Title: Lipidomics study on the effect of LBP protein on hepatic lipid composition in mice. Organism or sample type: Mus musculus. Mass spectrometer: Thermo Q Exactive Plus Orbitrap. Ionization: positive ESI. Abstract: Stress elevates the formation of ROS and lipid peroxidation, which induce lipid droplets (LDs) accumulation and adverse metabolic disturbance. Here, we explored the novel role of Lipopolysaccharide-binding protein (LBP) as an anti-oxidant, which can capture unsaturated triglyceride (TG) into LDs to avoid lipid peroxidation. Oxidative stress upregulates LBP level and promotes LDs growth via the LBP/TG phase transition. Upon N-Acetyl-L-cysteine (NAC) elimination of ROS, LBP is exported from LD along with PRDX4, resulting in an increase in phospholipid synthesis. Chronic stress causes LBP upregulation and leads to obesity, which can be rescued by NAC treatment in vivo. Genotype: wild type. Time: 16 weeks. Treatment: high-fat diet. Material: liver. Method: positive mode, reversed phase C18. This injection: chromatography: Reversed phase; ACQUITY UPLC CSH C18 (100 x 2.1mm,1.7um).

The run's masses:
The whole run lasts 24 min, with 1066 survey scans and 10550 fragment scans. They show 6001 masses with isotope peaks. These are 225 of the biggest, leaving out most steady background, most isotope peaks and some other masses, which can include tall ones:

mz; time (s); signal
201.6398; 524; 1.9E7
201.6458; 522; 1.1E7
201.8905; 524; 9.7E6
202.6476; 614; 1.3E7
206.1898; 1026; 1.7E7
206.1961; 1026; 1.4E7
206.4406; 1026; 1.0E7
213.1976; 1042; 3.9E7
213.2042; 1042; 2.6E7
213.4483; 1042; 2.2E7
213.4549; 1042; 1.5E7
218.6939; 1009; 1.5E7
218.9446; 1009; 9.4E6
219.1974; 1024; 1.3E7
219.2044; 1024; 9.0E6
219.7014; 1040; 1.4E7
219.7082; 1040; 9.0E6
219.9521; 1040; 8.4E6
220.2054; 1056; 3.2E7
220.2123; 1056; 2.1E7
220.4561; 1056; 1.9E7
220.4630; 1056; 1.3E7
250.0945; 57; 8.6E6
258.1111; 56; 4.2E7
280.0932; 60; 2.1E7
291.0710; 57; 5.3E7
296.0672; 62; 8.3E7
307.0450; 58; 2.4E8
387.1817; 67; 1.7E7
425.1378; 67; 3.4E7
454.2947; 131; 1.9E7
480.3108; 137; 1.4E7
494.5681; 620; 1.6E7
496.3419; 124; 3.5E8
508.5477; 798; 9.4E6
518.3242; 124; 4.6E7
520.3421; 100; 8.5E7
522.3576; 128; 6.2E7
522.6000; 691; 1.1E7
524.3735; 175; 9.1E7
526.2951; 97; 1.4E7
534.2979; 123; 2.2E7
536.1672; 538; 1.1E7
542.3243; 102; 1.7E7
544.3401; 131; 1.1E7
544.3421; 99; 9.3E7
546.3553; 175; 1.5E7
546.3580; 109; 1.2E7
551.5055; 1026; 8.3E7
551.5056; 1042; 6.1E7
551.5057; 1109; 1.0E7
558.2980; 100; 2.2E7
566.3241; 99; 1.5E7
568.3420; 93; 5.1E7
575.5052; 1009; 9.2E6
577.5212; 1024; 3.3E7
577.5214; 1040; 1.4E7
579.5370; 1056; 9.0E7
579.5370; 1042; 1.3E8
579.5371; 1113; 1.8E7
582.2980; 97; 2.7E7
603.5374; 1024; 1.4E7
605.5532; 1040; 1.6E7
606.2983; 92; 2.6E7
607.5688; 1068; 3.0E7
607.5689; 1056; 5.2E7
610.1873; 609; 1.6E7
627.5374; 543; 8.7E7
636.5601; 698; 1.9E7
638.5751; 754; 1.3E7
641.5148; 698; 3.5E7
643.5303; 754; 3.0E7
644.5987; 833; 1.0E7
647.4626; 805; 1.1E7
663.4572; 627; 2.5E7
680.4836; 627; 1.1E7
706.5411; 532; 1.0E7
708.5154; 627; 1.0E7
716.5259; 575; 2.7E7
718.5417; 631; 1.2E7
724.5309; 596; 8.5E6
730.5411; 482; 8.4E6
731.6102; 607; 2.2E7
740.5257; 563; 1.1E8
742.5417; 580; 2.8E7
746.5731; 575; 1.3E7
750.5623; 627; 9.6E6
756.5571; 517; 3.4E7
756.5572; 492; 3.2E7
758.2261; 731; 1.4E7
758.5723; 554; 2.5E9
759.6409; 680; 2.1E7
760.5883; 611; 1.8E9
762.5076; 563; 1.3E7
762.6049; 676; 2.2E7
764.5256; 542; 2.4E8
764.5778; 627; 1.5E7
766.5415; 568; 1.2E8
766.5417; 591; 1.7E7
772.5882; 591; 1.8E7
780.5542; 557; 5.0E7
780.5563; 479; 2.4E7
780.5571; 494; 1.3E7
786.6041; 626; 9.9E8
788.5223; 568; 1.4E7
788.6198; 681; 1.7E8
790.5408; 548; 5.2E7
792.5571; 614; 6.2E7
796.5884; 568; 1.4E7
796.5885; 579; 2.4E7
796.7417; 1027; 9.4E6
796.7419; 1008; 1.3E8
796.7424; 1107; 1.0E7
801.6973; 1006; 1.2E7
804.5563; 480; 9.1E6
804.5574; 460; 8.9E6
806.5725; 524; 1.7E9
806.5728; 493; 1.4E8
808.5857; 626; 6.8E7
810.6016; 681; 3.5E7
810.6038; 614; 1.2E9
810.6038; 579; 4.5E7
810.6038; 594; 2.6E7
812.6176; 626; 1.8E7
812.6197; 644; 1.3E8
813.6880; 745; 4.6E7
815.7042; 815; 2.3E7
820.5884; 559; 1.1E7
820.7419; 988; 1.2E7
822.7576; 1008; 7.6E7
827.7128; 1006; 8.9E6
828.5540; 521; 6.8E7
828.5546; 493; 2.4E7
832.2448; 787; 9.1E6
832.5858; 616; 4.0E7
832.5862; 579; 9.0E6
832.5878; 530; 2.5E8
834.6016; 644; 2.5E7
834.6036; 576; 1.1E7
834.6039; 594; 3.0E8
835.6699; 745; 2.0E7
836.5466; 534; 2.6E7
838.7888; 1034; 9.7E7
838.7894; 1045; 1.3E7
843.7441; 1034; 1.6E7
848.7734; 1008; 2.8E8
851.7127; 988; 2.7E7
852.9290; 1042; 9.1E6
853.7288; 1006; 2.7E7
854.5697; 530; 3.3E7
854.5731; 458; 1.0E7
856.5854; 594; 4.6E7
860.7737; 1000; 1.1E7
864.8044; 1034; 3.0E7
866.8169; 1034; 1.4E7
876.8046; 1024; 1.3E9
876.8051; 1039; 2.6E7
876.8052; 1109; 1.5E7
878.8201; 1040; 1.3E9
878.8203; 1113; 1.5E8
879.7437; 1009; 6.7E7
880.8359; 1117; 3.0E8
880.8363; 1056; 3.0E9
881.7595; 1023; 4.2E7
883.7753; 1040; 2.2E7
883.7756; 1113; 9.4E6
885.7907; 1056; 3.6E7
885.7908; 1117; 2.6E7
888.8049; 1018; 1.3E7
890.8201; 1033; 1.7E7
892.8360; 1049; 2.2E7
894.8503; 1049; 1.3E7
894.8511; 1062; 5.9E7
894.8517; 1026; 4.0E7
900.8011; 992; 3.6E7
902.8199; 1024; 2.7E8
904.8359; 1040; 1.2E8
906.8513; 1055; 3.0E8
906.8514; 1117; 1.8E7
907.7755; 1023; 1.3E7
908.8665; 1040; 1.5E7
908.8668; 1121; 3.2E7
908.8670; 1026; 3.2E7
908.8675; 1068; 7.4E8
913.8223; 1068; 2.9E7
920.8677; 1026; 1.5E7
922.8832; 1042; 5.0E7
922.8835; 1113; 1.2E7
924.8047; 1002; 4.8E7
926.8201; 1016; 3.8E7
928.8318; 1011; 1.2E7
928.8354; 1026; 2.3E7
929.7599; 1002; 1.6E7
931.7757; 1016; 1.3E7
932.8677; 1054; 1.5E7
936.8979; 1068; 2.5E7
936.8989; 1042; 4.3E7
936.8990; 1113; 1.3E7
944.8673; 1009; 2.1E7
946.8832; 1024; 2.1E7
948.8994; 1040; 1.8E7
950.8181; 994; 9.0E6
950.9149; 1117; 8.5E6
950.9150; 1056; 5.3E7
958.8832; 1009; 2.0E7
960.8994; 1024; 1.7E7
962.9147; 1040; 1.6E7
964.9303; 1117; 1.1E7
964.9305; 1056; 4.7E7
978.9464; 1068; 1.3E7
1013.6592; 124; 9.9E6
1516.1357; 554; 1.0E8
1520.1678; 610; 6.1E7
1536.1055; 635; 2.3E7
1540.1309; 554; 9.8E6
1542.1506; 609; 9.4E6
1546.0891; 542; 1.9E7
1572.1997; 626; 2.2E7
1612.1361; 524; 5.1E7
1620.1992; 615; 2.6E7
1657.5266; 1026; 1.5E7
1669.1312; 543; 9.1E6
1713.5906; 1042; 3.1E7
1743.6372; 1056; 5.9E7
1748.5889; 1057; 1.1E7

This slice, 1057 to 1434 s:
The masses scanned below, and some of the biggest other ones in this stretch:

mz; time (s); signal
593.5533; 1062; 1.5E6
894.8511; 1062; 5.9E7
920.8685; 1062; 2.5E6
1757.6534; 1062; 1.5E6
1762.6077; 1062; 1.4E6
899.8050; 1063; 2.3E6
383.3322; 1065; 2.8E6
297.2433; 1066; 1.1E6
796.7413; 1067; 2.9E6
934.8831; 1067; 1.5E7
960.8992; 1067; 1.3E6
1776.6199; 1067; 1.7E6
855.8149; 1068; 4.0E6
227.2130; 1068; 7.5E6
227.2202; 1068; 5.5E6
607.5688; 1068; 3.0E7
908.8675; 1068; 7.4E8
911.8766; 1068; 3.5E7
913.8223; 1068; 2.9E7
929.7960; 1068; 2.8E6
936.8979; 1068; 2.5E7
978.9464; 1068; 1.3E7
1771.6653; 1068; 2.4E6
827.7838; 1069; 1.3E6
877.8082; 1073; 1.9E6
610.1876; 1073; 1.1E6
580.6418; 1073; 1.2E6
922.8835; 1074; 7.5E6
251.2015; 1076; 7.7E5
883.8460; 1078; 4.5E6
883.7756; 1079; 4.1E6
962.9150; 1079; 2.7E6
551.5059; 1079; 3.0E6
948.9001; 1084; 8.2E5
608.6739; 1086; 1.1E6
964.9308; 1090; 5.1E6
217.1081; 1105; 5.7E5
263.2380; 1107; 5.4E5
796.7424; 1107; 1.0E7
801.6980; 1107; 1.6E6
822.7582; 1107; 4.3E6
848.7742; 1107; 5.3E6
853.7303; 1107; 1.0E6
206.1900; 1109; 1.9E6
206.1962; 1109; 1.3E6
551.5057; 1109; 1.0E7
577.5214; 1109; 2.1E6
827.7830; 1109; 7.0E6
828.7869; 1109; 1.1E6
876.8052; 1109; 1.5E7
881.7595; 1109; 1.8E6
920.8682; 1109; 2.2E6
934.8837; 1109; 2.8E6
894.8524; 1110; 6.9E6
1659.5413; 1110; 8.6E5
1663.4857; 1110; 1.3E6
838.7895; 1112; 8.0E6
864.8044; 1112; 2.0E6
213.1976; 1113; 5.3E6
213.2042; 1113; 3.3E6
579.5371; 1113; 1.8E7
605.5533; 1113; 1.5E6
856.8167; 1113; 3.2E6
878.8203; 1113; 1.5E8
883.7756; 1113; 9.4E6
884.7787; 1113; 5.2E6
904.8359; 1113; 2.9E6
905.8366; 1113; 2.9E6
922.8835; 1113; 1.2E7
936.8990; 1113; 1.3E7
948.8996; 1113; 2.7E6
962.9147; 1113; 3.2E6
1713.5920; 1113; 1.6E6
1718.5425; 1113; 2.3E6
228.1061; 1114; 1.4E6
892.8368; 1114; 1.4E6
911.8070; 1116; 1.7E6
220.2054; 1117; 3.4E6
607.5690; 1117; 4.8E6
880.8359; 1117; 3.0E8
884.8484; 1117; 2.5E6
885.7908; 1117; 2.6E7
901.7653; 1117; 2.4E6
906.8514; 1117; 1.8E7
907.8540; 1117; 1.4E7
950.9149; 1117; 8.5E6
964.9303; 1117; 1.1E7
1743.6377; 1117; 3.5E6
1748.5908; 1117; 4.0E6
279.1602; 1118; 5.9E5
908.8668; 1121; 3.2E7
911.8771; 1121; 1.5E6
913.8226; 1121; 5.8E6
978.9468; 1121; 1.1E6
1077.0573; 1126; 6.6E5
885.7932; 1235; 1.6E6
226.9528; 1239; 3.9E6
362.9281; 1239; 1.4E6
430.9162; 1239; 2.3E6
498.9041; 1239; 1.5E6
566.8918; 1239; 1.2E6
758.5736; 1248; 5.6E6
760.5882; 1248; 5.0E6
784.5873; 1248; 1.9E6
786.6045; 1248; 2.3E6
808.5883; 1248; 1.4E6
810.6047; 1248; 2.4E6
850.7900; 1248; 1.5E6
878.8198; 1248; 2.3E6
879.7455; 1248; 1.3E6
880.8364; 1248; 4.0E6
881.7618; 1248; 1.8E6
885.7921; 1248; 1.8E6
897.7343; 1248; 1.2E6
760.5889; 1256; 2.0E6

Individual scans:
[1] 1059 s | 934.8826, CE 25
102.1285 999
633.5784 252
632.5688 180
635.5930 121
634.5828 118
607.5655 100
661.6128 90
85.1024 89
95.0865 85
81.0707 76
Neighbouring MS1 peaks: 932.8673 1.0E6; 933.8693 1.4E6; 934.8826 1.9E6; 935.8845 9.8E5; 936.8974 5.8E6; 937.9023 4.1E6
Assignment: The ion is C59H116NO6+. A better scan would help confirm this.
Fragment ions: 81.0707 C6H9+ | 85.1024 C6H13+ | 95.0865 C7H11+

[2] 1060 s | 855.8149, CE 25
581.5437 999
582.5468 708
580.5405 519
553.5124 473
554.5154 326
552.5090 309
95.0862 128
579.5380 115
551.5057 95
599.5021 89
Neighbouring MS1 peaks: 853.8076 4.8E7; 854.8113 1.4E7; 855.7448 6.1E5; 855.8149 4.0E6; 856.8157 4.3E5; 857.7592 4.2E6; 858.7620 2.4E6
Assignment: Small ions: 95.0862 C7H11+.

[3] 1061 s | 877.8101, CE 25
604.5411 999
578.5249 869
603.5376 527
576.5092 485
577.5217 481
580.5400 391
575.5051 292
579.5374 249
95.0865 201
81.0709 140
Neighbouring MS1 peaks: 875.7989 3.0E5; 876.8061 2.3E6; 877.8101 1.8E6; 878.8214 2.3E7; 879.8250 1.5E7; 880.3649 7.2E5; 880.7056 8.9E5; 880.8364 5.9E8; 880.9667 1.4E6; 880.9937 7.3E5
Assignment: The ion is C55H106NO6+. The selected precursor is its M+1 isotope peak.

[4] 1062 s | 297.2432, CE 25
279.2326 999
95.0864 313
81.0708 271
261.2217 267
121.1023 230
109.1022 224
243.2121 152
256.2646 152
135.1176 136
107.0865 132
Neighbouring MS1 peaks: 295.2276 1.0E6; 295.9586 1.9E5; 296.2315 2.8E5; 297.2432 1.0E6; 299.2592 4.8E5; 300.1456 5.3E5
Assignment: The ion is C18H33O3+.
Fragment ions: 81.0708 C6H9+ | 95.0864 C7H11+ | 107.0865 C8H11+ | 109.1022 C8H13+ | 121.1023 C9H13+ | 135.1176 C10H15+ | 243.2121 C18H27+ loss of 3 H2O

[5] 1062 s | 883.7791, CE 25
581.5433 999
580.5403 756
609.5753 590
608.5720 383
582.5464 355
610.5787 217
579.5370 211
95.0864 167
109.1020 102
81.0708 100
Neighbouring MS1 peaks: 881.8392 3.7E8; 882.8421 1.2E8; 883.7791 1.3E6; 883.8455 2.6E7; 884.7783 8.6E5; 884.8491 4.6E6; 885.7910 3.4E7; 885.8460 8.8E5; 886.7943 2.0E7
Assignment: Ion formula probably C55H104NaO6+. The spectrum may be mixed.

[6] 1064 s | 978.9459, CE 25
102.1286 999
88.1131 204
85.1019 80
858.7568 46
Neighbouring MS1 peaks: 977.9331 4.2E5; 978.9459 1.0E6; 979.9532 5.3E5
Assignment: Ion formula probably C62H124NO6+.
Fragment ions: 85.1019 C6H13+

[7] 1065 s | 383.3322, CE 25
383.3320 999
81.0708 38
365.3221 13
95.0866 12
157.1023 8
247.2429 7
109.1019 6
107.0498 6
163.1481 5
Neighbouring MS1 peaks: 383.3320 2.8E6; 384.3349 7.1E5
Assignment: [M+H]+ of C27H42O; best candidate, uncertain: 3,5-cholestadien-7-one, CC(C)CCCC(C)C1CCC2C3C(=O)C=C4C=CCCC4(C)C3CCC12C.
Fragment ions: 81.0708 C6H9+ | 95.0866 C7H11+ | 107.0498 C7H7O+ | 109.1019 C8H13+ | 157.1023 C12H13+ | 365.3221 C27H41+ loss of H2O | 383.3320 C27H43O+ precursor
Possible structures (probability): 0.51 3,5-cholestadien-7-one, CC(C)CCCC(C)C1CCC2C3C(=O)C=C4C=CCCC4(C)C3CCC12C as [M+H]+ | 0.13 CC(C)CCCC(C)C1CCC2C3=CC=C4CC(=O)CCC4(C)C3CCC21C as [M+H]+ | 0.04 7-Oxocholesterol, CC(C)CCCC(C)C1CCC2C3C(=O)C=C4CC(O)CCC4(C)C3CCC12C as [M+H-H2O]+ | 0.04 CC(C)CCCC(C)C1CCC2C3C(C=O)=C4C=CCCC4(C)C3CCC12C as [M+H]+ | 0.28 something else

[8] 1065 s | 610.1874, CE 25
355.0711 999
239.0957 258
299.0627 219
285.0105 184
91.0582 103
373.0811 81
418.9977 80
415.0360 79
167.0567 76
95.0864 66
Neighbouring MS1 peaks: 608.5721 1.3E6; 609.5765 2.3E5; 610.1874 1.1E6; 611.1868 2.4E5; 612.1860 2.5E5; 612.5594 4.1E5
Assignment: Likely siloxane background ion.

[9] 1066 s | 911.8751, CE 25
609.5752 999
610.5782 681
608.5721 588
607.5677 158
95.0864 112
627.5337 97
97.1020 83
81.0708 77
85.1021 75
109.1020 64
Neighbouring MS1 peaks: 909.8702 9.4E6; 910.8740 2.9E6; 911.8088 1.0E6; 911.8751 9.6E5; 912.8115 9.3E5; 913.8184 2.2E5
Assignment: Ion formula probably C56H115N2O6+. This ion alone may not settle the call. The spectrum may be mixed.

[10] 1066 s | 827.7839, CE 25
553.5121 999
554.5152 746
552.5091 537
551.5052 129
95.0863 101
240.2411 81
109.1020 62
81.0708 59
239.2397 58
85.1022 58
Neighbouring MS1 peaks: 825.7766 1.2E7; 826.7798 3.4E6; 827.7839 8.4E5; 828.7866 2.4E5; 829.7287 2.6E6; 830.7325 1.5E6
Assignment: Small ions: 109.1020 C8H13+, 95.0863 C7H11+, 85.1022 C6H13+, 81.0708 C6H9+.

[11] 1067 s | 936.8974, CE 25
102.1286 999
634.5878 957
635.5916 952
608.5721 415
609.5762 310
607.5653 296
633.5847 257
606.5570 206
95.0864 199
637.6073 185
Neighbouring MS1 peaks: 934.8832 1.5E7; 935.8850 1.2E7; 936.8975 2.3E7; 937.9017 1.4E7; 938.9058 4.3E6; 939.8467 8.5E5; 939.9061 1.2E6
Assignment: Ion formula probably C59H118NO6+.
Fragment ions: 95.0864 C7H11+

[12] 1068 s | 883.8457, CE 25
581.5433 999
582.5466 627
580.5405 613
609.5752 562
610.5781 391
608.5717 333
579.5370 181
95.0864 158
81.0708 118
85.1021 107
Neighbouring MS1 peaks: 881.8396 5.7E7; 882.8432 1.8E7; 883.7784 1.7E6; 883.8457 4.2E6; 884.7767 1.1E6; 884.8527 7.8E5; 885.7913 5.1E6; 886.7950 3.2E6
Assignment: Small ions: 95.0864 C7H11+, 85.1021 C6H13+, 81.0708 C6H9+.

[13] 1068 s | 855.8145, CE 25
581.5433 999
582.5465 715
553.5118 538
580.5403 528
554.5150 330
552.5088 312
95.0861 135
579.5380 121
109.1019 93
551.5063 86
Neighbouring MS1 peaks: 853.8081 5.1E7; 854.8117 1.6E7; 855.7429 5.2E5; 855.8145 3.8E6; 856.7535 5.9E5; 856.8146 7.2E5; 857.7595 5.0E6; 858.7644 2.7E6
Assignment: Small ions: 109.1019 C8H13+, 95.0861 C7H11+.

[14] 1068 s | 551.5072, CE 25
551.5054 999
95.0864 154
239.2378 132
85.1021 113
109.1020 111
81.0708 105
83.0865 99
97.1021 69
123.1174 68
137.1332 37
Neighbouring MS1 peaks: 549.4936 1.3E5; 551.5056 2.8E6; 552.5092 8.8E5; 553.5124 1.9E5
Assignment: The ion is C35H67O4+.
Fragment ions: 81.0708 C6H9+ | 83.0865 C6H11+ | 85.1021 C6H13+ | 95.0864 C7H11+ | 97.1021 C7H13+ | 109.1020 C8H13+ | 123.1174 C9H15+ | 137.1332 C10H17+ | 551.5054 C35H67O4+ precursor

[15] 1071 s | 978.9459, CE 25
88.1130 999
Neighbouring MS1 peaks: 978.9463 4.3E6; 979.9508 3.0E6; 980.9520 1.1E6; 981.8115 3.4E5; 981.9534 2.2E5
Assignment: The ion is C62H124NO6+.

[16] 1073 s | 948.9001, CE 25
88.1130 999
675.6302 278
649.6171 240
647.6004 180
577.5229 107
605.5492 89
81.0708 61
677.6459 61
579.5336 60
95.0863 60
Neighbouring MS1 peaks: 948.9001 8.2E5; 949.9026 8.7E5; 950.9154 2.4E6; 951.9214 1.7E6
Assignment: The ion is C60H118NO6+.
Fragment ions: 81.0708 C6H9+ | 95.0863 C7H11+ | 577.5229 C37H69O4+ | 647.6004 C42H79O4+ | 649.6171 C42H81O4+

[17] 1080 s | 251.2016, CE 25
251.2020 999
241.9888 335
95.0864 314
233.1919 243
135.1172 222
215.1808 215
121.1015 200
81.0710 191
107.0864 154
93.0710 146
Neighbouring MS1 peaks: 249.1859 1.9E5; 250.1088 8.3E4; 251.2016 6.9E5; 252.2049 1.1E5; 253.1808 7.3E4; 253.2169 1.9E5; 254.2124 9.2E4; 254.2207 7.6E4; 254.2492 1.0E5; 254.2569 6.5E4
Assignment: The ion is C16H27O2+.
Fragment ions: 81.0710 C6H9+ | 93.0710 C7H9+ | 95.0864 C7H11+ | 107.0864 C8H11+ | 121.1015 C9H13+ | 135.1172 C10H15+ | 215.1808 C16H23+ loss of 2 H2O | 233.1919 C16H25O+ loss of H2O | 251.2020 C16H27O2+ precursor

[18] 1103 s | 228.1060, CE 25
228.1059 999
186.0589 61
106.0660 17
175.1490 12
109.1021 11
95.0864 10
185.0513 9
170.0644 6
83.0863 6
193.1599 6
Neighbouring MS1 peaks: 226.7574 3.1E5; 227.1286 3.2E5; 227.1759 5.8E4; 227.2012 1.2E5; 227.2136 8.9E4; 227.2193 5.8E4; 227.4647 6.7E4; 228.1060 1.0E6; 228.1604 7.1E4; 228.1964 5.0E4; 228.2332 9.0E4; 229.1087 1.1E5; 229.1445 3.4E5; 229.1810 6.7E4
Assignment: Mass differences fit C3H6 to 186.0589. Small ions: 109.1021 C8H13+, 106.0660 C7H8N+, 95.0864 C7H11+, 83.0863 C6H11+.

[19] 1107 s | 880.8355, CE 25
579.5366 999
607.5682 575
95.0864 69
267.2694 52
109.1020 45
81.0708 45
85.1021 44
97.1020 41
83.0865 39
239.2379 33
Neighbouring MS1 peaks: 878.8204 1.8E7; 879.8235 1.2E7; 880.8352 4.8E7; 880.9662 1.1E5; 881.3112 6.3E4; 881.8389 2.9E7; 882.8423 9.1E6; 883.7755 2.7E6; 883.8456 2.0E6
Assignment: triacylglycerol; TG 52:0; C55H106O6; [M+NH4]+. Sum composition; the individual chains are not resolved.
Fragment ions: 81.0708 C6H9+ | 85.1021 C6H13+ | 95.0864 C7H11+ | 97.1020 C7H13+ | 109.1020 C8H13+ | 267.2694 C18H35O+

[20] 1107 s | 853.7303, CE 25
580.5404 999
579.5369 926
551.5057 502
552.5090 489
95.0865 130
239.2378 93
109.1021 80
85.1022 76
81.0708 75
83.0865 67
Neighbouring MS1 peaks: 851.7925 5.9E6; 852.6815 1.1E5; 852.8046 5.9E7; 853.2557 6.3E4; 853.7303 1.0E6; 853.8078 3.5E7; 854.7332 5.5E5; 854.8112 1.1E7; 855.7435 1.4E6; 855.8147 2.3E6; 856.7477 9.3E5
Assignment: Ion formula probably C53H98NaO6+. This spectrum alone may not be enough to confirm it. The spectrum may be mixed.
Fragment ions: 81.0708 C6H9+ | 83.0865 C6H11+ | 85.1022 C6H13+ | 95.0865 C7H11+ | 109.1021 C8H13+ | 579.5369 C35H72NaO4+

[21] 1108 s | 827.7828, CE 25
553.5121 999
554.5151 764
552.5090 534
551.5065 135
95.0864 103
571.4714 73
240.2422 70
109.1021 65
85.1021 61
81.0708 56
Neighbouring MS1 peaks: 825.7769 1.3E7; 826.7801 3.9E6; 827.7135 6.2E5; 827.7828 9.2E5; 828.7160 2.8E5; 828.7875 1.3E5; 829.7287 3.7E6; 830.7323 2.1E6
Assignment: Small ions: 109.1021 C8H13+, 95.0864 C7H11+, 85.1021 C6H13+, 81.0708 C6H9+.

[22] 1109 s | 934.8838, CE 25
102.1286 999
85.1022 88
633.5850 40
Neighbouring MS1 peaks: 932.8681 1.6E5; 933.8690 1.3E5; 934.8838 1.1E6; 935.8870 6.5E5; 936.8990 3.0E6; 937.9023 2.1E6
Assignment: Ion formula probably C59H116NO6+.
Fragment ions: 85.1022 C6H13+ | 633.5850 C41H77O4+

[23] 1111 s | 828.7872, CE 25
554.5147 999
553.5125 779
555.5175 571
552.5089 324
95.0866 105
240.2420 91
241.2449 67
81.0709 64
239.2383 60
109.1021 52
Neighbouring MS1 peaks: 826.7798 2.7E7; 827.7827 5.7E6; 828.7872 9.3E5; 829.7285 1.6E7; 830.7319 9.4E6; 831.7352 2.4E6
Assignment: Small ions: 109.1021 C8H13+, 95.0866 C7H11+, 81.0709 C6H9+.

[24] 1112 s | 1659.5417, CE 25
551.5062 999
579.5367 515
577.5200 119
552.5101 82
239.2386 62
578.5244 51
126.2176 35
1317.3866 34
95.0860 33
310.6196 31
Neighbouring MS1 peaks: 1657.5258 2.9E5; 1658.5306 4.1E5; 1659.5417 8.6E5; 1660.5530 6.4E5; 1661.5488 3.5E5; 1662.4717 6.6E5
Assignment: Ion formula probably C104H204NO12+. This ion alone may not settle the call. Some main peaks are unassigned, so the spectrum may be mixed.

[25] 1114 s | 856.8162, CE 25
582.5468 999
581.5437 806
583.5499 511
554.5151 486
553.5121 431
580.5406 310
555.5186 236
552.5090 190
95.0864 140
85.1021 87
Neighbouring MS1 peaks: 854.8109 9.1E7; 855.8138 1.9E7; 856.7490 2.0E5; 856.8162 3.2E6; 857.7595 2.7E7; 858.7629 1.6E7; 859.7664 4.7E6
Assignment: Small ions: 95.0864 C7H11+, 85.1021 C6H13+.

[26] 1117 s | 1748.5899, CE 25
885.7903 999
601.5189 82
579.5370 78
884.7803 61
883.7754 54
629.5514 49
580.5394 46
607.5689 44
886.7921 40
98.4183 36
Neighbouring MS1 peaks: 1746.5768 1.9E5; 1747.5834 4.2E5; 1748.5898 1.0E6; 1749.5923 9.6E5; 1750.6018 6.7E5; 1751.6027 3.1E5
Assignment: Appears at about the same time as scan 19, and the two masses fit one molecule, C55H106O6, as [M+NH4]+ there and [2M+Na]+ here. That would make the ion C110H212NaO12+.

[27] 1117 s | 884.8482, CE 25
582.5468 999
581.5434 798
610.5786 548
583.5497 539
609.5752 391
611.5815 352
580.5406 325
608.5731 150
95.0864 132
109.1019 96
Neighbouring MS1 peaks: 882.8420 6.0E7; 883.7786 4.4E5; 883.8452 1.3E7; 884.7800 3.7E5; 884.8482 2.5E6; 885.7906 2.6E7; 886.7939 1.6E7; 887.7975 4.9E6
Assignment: Small ions: 109.1019 C8H13+, 95.0864 C7H11+.

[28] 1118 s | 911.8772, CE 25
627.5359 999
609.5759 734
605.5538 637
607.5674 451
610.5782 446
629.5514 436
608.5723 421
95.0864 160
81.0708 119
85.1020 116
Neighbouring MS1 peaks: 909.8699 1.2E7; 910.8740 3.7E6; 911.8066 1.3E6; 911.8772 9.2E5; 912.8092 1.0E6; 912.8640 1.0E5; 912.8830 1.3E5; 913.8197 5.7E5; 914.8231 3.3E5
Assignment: The ion is C56H115N2O6+. This ion alone may not settle the call. The spectrum may be mixed.

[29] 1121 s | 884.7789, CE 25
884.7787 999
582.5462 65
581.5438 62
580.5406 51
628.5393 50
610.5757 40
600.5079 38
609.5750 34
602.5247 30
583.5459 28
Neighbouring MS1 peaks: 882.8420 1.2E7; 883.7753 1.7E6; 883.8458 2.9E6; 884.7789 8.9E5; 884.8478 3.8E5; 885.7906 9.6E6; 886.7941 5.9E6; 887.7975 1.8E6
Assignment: The ion is C55H104NaO6+. The selected precursor is its M+1 isotope peak.

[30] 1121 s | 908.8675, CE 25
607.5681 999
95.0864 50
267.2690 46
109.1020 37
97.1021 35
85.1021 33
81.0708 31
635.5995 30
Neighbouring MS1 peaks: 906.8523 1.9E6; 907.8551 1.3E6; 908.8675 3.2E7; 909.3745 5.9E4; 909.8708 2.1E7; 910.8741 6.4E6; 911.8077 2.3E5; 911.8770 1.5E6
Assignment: [M+NH4]+ of TG 54:0, C57H110O6 (rule-based lipid annotation).
Fragment ions: 95.0864 C7H11+

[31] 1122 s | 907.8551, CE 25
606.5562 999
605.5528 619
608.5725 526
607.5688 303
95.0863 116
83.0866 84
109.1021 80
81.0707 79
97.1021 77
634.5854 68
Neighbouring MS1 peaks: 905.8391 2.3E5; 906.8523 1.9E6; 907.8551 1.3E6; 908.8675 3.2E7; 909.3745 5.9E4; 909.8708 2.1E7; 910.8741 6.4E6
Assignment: The ion is C57H112NO6+. The selected precursor is its M+1 isotope peak.

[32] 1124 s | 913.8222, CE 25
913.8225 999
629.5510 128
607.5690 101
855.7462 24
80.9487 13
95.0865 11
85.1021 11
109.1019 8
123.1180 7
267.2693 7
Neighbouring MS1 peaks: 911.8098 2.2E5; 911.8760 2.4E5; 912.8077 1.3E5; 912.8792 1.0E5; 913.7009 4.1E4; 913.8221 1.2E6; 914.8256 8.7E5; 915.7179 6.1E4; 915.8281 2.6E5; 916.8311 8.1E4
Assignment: Comes out with scan 30, and together they fit one molecule, C57H110O6, as [M+NH4]+ there and [M+Na]+ here. The ion is then C57H110NaO6+.
Fragment ions: 85.1021 C6H13+ | 95.0865 C7H11+ | 109.1019 C8H13+ | 123.1180 C9H15+ | 629.5510 C39H74NaO4+ | 855.7462 C53H100NaO6+ loss of C4H10 | 913.8225 C57H110NaO6+ precursor

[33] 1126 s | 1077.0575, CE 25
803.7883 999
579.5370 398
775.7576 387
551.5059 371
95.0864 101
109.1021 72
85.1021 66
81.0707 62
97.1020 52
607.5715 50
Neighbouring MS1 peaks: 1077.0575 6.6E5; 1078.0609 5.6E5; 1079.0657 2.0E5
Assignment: Likely formula C69H134O6 ([M+NH4]+, ion C69H138NO6+).
Fragment ions: 81.0707 C6H9+ | 85.1021 C6H13+ | 95.0864 C7H11+ | 97.1020 C7H13+ | 109.1021 C8H13+ | 607.5715 C39H75O4+ | 775.7576 C51H99O4+ | 803.7883 C53H103O4+

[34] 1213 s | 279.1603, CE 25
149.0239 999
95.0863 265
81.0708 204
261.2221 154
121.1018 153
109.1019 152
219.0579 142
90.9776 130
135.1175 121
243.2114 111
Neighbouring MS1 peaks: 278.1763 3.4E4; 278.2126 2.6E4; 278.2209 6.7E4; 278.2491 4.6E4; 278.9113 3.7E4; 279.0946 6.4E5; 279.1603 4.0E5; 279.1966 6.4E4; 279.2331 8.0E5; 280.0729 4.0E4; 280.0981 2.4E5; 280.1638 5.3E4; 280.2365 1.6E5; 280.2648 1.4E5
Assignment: The ion is C16H23O4+.
Fragment ions: 81.0708 C6H9+ | 95.0863 C7H11+ | 109.1019 C8H13+ | 121.1018 C9H13+ | 135.1175 C10H15+ | 149.0239 C8H5O3+

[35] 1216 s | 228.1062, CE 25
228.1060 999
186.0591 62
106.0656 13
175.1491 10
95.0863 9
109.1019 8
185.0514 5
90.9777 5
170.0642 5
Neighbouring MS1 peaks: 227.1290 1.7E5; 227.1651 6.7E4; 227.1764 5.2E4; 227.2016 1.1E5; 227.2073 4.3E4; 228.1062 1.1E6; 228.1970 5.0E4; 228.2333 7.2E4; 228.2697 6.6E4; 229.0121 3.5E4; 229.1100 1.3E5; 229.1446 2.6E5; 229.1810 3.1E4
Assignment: Level 4: C11H17NO2S | [M+H]+.
Fragment ions: 95.0863 C7H11+ | 106.0656 C7H8N+ | 109.1019 C8H13+ | 170.0642 C8H12NOS+ loss of C3H6O | 186.0591 C8H12NO2S+ loss of C3H6 | 228.1060 C11H18NO2S+ precursor

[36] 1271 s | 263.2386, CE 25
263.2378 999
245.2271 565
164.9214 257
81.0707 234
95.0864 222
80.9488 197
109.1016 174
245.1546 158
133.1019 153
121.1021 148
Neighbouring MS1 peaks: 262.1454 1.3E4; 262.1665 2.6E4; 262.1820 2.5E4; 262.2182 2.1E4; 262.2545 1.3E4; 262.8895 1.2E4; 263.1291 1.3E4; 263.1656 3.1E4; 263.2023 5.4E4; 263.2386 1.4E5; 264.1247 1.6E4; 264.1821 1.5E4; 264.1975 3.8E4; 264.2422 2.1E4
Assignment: The ion is C18H31O+. A better scan would help confirm this.

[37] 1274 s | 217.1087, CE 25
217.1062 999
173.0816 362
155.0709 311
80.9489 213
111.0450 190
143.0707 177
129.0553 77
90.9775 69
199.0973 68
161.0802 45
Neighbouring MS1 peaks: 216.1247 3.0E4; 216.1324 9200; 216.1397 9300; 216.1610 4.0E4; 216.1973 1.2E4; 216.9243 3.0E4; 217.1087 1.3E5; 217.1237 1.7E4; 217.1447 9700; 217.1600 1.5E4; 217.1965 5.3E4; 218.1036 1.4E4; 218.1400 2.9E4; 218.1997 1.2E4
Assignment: Small ions: 111.0450 C6H7O2+. The spectrum may be mixed.

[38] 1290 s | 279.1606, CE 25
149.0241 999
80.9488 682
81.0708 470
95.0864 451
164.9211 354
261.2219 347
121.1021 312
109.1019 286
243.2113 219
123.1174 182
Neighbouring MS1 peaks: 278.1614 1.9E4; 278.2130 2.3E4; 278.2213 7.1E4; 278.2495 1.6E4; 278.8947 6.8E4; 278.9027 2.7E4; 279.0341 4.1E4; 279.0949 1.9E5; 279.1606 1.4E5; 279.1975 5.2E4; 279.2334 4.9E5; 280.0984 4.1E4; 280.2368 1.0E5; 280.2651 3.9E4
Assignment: The ion is C16H23O4+.
Fragment ions: 81.0708 C6H9+ | 95.0864 C7H11+ | 109.1019 C8H13+ | 121.1021 C9H13+ | 123.1174 C9H15+ | 149.0241 C8H5O3+
Possible structures for C16H22O4 [M+H]+ (probability): 0.18 Dibutyl phthalate, CCCCOC(=O)c1ccccc1C(=O)OCCCC | 0.82 something else

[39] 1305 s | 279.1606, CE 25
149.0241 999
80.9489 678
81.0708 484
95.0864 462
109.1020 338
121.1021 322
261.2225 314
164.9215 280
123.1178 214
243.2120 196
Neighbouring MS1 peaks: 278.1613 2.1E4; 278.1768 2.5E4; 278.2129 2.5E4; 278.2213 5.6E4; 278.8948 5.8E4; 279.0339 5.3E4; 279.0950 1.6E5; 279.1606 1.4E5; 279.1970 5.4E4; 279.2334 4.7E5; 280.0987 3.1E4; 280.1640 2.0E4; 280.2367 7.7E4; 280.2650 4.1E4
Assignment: Likely formula C16H22O4 ([M+H]+, ion C16H23O4+).
Fragment ions: 81.0708 C6H9+ | 95.0864 C7H11+ | 109.1020 C8H13+ | 121.1021 C9H13+ | 123.1178 C9H15+ | 149.0241 C8H5O3+
Possible structures for C16H22O4 [M+H]+ (probability): 0.12 Dibutyl phthalate, CCCCOC(=O)c1ccccc1C(=O)OCCCC | 0.04 bis(prop-1-ynyl) decanedioate, CC#COC(=O)CCCCCCCCC(=O)OC#CC | 0.84 something else

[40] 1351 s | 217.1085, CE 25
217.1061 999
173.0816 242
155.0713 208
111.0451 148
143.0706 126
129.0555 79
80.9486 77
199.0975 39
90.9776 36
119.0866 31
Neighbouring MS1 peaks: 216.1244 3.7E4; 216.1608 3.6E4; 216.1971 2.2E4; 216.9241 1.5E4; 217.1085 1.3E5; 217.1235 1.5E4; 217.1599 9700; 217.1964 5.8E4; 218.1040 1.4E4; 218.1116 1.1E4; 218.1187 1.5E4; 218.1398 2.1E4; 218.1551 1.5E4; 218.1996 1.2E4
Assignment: Tentative formulas, best first: C10H17O5+, score 0.88. The first would be C10H16O5 as [M+H]+. If C10H17O5+: assigned product ions: 199.0975 C10H15O4+, 173.0816 C8H13O4+, 155.0713 C8H11O3+, 143.0706 C7H11O3+, 129.0555 C6H9O3+, 119.0866 C9H11+, 111.0451 C6H7O2+. Mass differences fit H2O to 199.0975.

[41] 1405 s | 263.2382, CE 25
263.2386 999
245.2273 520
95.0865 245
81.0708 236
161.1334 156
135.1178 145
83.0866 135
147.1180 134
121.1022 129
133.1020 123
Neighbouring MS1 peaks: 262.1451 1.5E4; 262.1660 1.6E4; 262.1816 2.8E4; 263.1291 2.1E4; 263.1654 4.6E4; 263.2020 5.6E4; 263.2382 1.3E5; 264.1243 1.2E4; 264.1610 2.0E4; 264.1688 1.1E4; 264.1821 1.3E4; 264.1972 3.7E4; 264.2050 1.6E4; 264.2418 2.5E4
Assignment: The ion is C18H31O+. The spectrum may be mixed.
Fragment ions: 81.0708 C6H9+ | 83.0866 C6H11+ | 95.0865 C7H11+ | 121.1022 C9H13+ | 133.1020 C10H13+ | 135.1178 C10H15+ | 147.1180 C11H15+ | 161.1334 C12H17+ | 263.2386 C18H31O+ precursor

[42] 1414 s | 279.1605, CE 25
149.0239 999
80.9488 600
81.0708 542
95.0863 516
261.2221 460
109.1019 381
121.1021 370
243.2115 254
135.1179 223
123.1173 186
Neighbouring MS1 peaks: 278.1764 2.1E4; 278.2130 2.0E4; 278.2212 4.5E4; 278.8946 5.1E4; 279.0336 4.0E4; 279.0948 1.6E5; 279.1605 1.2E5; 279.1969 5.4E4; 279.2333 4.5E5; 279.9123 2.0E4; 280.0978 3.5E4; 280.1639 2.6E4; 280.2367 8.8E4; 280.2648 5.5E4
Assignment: Likely formula C16H22O4 ([M+H]+, ion C16H23O4+).
Fragment ions: 81.0708 C6H9+ | 95.0863 C7H11+ | 109.1019 C8H13+ | 121.1021 C9H13+ | 123.1173 C9H15+ | 135.1179 C10H15+ | 149.0239 C8H5O3+
Possible structures for C16H22O4 [M+H]+ (probability): 0.20 Dibutyl phthalate, CCCCOC(=O)c1ccccc1C(=O)OCCCC | 0.80 something else

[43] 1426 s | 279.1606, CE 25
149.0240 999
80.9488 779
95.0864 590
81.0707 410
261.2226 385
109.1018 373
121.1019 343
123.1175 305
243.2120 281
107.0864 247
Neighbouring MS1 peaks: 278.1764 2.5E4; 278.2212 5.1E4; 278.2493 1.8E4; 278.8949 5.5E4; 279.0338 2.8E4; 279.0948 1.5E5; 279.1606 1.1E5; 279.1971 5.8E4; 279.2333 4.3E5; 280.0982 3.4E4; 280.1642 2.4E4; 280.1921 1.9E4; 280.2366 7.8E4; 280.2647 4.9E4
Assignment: The ion is C16H23O4+.
Fragment ions: 81.0707 C6H9+ | 95.0864 C7H11+ | 107.0864 C8H11+ | 109.1018 C8H13+ | 121.1019 C9H13+ | 123.1175 C9H15+ | 149.0240 C8H5O3+

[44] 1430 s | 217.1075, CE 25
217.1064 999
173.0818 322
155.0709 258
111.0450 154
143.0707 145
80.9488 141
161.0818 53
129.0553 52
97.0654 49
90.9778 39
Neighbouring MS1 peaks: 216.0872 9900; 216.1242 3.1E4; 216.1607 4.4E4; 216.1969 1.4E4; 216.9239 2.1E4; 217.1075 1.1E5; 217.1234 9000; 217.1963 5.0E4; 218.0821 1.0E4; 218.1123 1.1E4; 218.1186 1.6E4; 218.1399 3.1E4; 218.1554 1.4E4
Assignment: Tentative formulas, best first: C10H17O5+, score 0.89. The first would be C10H16O5 as [M+H]+. If C10H17O5+: fragments: 173.0818 C8H13O4+, 161.0818 C7H13O4+, 155.0709 C8H11O3+, 143.0707 C7H11O3+, 129.0553 C6H9O3+, 111.0450 C6H7O2+, 97.0654 C6H9O+.

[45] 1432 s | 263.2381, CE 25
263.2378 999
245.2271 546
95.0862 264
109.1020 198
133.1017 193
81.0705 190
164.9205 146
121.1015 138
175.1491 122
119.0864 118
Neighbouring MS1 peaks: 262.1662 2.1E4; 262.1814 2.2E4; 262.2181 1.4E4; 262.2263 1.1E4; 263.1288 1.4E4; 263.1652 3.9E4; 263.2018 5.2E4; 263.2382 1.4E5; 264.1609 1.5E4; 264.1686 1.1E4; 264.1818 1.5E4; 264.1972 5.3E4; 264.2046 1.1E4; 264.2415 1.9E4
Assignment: The ion is C18H31O+.
Fragment ions: 81.0705 C6H9+ | 95.0862 C7H11+ | 109.1020 C8H13+ | 119.0864 C9H11+ | 121.1015 C9H13+ | 133.1017 C10H13+ | 175.1491 C13H19+ loss of C5H12O | 263.2378 C18H31O+ precursor

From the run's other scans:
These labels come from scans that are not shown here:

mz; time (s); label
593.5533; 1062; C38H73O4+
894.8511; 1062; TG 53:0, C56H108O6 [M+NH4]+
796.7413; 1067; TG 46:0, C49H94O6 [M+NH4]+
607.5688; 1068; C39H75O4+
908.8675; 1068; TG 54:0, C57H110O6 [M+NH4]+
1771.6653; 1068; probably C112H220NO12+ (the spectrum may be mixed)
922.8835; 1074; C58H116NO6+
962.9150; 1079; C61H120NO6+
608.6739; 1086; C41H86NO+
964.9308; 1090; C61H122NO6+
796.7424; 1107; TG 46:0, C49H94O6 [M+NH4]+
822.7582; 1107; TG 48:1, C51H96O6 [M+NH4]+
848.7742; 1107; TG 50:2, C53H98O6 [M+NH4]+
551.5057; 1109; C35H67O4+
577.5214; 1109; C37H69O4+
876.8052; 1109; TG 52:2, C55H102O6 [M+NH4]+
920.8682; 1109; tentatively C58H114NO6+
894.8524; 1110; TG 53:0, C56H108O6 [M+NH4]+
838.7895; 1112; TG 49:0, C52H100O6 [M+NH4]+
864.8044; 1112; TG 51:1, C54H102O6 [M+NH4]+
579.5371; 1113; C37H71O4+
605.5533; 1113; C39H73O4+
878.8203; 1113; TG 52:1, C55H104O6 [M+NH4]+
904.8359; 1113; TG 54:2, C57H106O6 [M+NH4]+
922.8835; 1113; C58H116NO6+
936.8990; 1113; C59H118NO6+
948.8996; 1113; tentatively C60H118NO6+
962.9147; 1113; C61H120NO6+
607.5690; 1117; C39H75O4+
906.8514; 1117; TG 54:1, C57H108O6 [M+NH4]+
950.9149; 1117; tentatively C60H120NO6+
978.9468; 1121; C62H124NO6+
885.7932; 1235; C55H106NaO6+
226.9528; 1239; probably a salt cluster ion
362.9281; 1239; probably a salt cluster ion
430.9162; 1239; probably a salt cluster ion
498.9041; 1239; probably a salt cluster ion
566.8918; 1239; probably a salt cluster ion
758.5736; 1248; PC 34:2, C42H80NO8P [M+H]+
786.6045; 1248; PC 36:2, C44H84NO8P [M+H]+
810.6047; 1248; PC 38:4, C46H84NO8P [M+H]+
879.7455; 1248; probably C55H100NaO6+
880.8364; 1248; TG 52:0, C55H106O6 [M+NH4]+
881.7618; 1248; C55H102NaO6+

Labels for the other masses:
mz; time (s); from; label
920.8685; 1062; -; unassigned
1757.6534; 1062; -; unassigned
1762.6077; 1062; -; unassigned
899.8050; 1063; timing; probably [M+Na]+ of the molecule that gives 894.8511 (TG 53:0)
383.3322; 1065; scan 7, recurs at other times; tentatively 3,5-cholestadien-7-one, C27H42O [M+H]+ (perhaps background, or a peak's tail)
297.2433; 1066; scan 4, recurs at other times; C18H33O3+ (perhaps background, or a peak's tail)
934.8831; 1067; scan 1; probably C59H116NO6+
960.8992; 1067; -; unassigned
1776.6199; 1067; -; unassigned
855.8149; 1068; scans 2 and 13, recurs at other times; unassigned (perhaps background, or a peak's tail)
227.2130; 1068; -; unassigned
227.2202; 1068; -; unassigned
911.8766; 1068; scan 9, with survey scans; probably an isotope peak of 908.8675, and not the ion that its scan alone suggests
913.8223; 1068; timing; probably [M+Na]+ of the molecule that gives 908.8675 (TG 54:0)
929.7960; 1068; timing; probably [M+K]+ of the molecule that gives 908.8675 (TG 54:0)
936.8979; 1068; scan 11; tentatively C59H118NO6+
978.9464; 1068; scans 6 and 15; tentatively C62H124NO6+
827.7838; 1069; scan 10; unassigned
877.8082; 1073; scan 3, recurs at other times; perhaps an isotope peak of C55H106NO6+ (perhaps background, or a peak's tail)
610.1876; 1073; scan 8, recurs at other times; probably a siloxane background ion (perhaps background, or a peak's tail)
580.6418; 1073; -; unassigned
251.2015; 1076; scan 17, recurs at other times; C16H27O2+ (perhaps background, or a peak's tail)
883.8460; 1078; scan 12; unassigned
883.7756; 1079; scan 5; tentatively C55H104NaO6+ (the spectrum may be mixed)
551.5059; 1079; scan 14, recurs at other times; C35H67O4+ (perhaps background, or a peak's tail)
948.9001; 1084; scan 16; C60H118NO6+
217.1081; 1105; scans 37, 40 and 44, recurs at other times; unassigned (perhaps background, or a peak's tail)
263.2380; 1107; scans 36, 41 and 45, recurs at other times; probably C18H31O+ (perhaps background, or a peak's tail)
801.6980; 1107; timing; probably [M+Na]+ of the molecule that gives 796.7424 (TG 46:0)
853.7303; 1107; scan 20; tentatively C53H98NaO6+ (the spectrum may be mixed)
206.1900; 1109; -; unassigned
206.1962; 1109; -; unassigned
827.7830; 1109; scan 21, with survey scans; probably an isotope peak of 824.7739
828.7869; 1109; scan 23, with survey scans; probably an isotope peak of 824.7739
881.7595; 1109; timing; probably [M+Na]+ of the molecule that gives 876.8052 (TG 52:2)
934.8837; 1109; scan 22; tentatively C59H116NO6+
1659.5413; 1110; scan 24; tentatively C104H204NO12+ (the spectrum may be mixed)
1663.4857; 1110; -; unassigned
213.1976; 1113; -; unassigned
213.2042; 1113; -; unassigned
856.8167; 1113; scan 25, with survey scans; probably an isotope peak of 852.8049
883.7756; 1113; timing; probably [M+Na]+ of the molecule that gives 878.8203 (TG 52:1)
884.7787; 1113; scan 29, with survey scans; probably an isotope peak of 883.7756
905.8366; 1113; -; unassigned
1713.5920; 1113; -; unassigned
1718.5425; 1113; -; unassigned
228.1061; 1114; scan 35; probably C11H17NO2S [M+H]+
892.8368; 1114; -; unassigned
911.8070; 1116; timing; probably [M+Na]+ of the molecule that gives 906.8514 (TG 54:1)
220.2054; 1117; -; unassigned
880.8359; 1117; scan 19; TG 52:0, C55H106O6 [M+NH4]+
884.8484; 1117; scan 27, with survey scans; probably an isotope peak of 880.8359
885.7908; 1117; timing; probably [M+Na]+ of the molecule that gives 880.8359 (TG 52:0)
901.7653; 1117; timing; probably [M+K]+ of the molecule that gives 880.8359 (TG 52:0)
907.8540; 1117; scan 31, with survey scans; probably an isotope peak of 906.8514
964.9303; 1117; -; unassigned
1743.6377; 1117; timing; probably [2M+NH4]+ of the molecule that gives 880.8359 (TG 52:0)
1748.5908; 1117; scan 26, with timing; probably [2M+Na]+ of the molecule that gives 880.8359 (TG 52:0)
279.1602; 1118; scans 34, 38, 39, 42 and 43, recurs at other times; probably C16H22O4 [M+H]+ (perhaps background, or a peak's tail)
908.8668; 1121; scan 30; TG 54:0, C57H110O6 [M+NH4]+
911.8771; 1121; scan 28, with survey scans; probably an isotope peak of 908.8668, and not the ion that its scan alone suggests
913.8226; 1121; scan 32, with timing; probably [M+Na]+ of the molecule that gives 908.8668 (TG 54:0)
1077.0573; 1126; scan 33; probably C69H134O6 [M+NH4]+
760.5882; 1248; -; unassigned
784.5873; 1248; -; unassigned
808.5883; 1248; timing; probably [M+Na]+ of the molecule that gives 786.6045 (PC 36:2)
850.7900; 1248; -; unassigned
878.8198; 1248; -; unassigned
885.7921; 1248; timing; probably [M+Na]+ of the molecule that gives 880.8364 (TG 52:0)
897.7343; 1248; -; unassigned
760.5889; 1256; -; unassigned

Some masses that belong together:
- At 1062 s, 2 masses probably come from one molecule, TG 53:0 (C56H108O6): 894.8511 [M+NH4]+ and 899.8050 [M+Na]+.
- At 1068 s, 3 masses probably come from one molecule, TG 54:0 (C57H110O6): 908.8675 [M+NH4]+, 913.8223 [M+Na]+ and 929.7960 [M+K]+.
- At 1107 s, 2 masses probably come from one molecule, TG 46:0 (C49H94O6): 796.7424 [M+NH4]+ and 801.6980 [M+Na]+.
- At 1109 s, 2 masses probably come from one molecule, TG 52:2 (C55H102O6): 876.8052 [M+NH4]+ and 881.7595 [M+Na]+.
- At 1113 s, 2 masses probably come from one molecule, TG 52:1 (C55H104O6): 878.8203 [M+NH4]+ and 883.7756 [M+Na]+.
- At 1117 s, 5 masses probably come from one molecule, TG 52:0 (C55H106O6): 880.8359 [M+NH4]+, 885.7908 [M+Na]+, 901.7653 [M+K]+, 1748.5908 [2M+Na]+ and 1743.6377 [2M+NH4]+.
- At 1117 s, 2 masses probably come from one molecule, TG 54:1 (C57H108O6): 906.8514 [M+NH4]+ and 911.8070 [M+Na]+.
- At 1121 s, 2 masses probably come from one molecule, TG 54:0 (C57H110O6): 908.8668 [M+NH4]+ and 913.8226 [M+Na]+.
- At 1248 s, 2 masses probably come from one molecule, TG 52:0 (C55H106O6): 880.8364 [M+NH4]+ and 885.7921 [M+Na]+.
- At 1248 s, 2 masses probably come from one molecule, PC 36:2 (C44H84NO8P): 786.6045 [M+H]+ and 808.5883 [M+Na]+.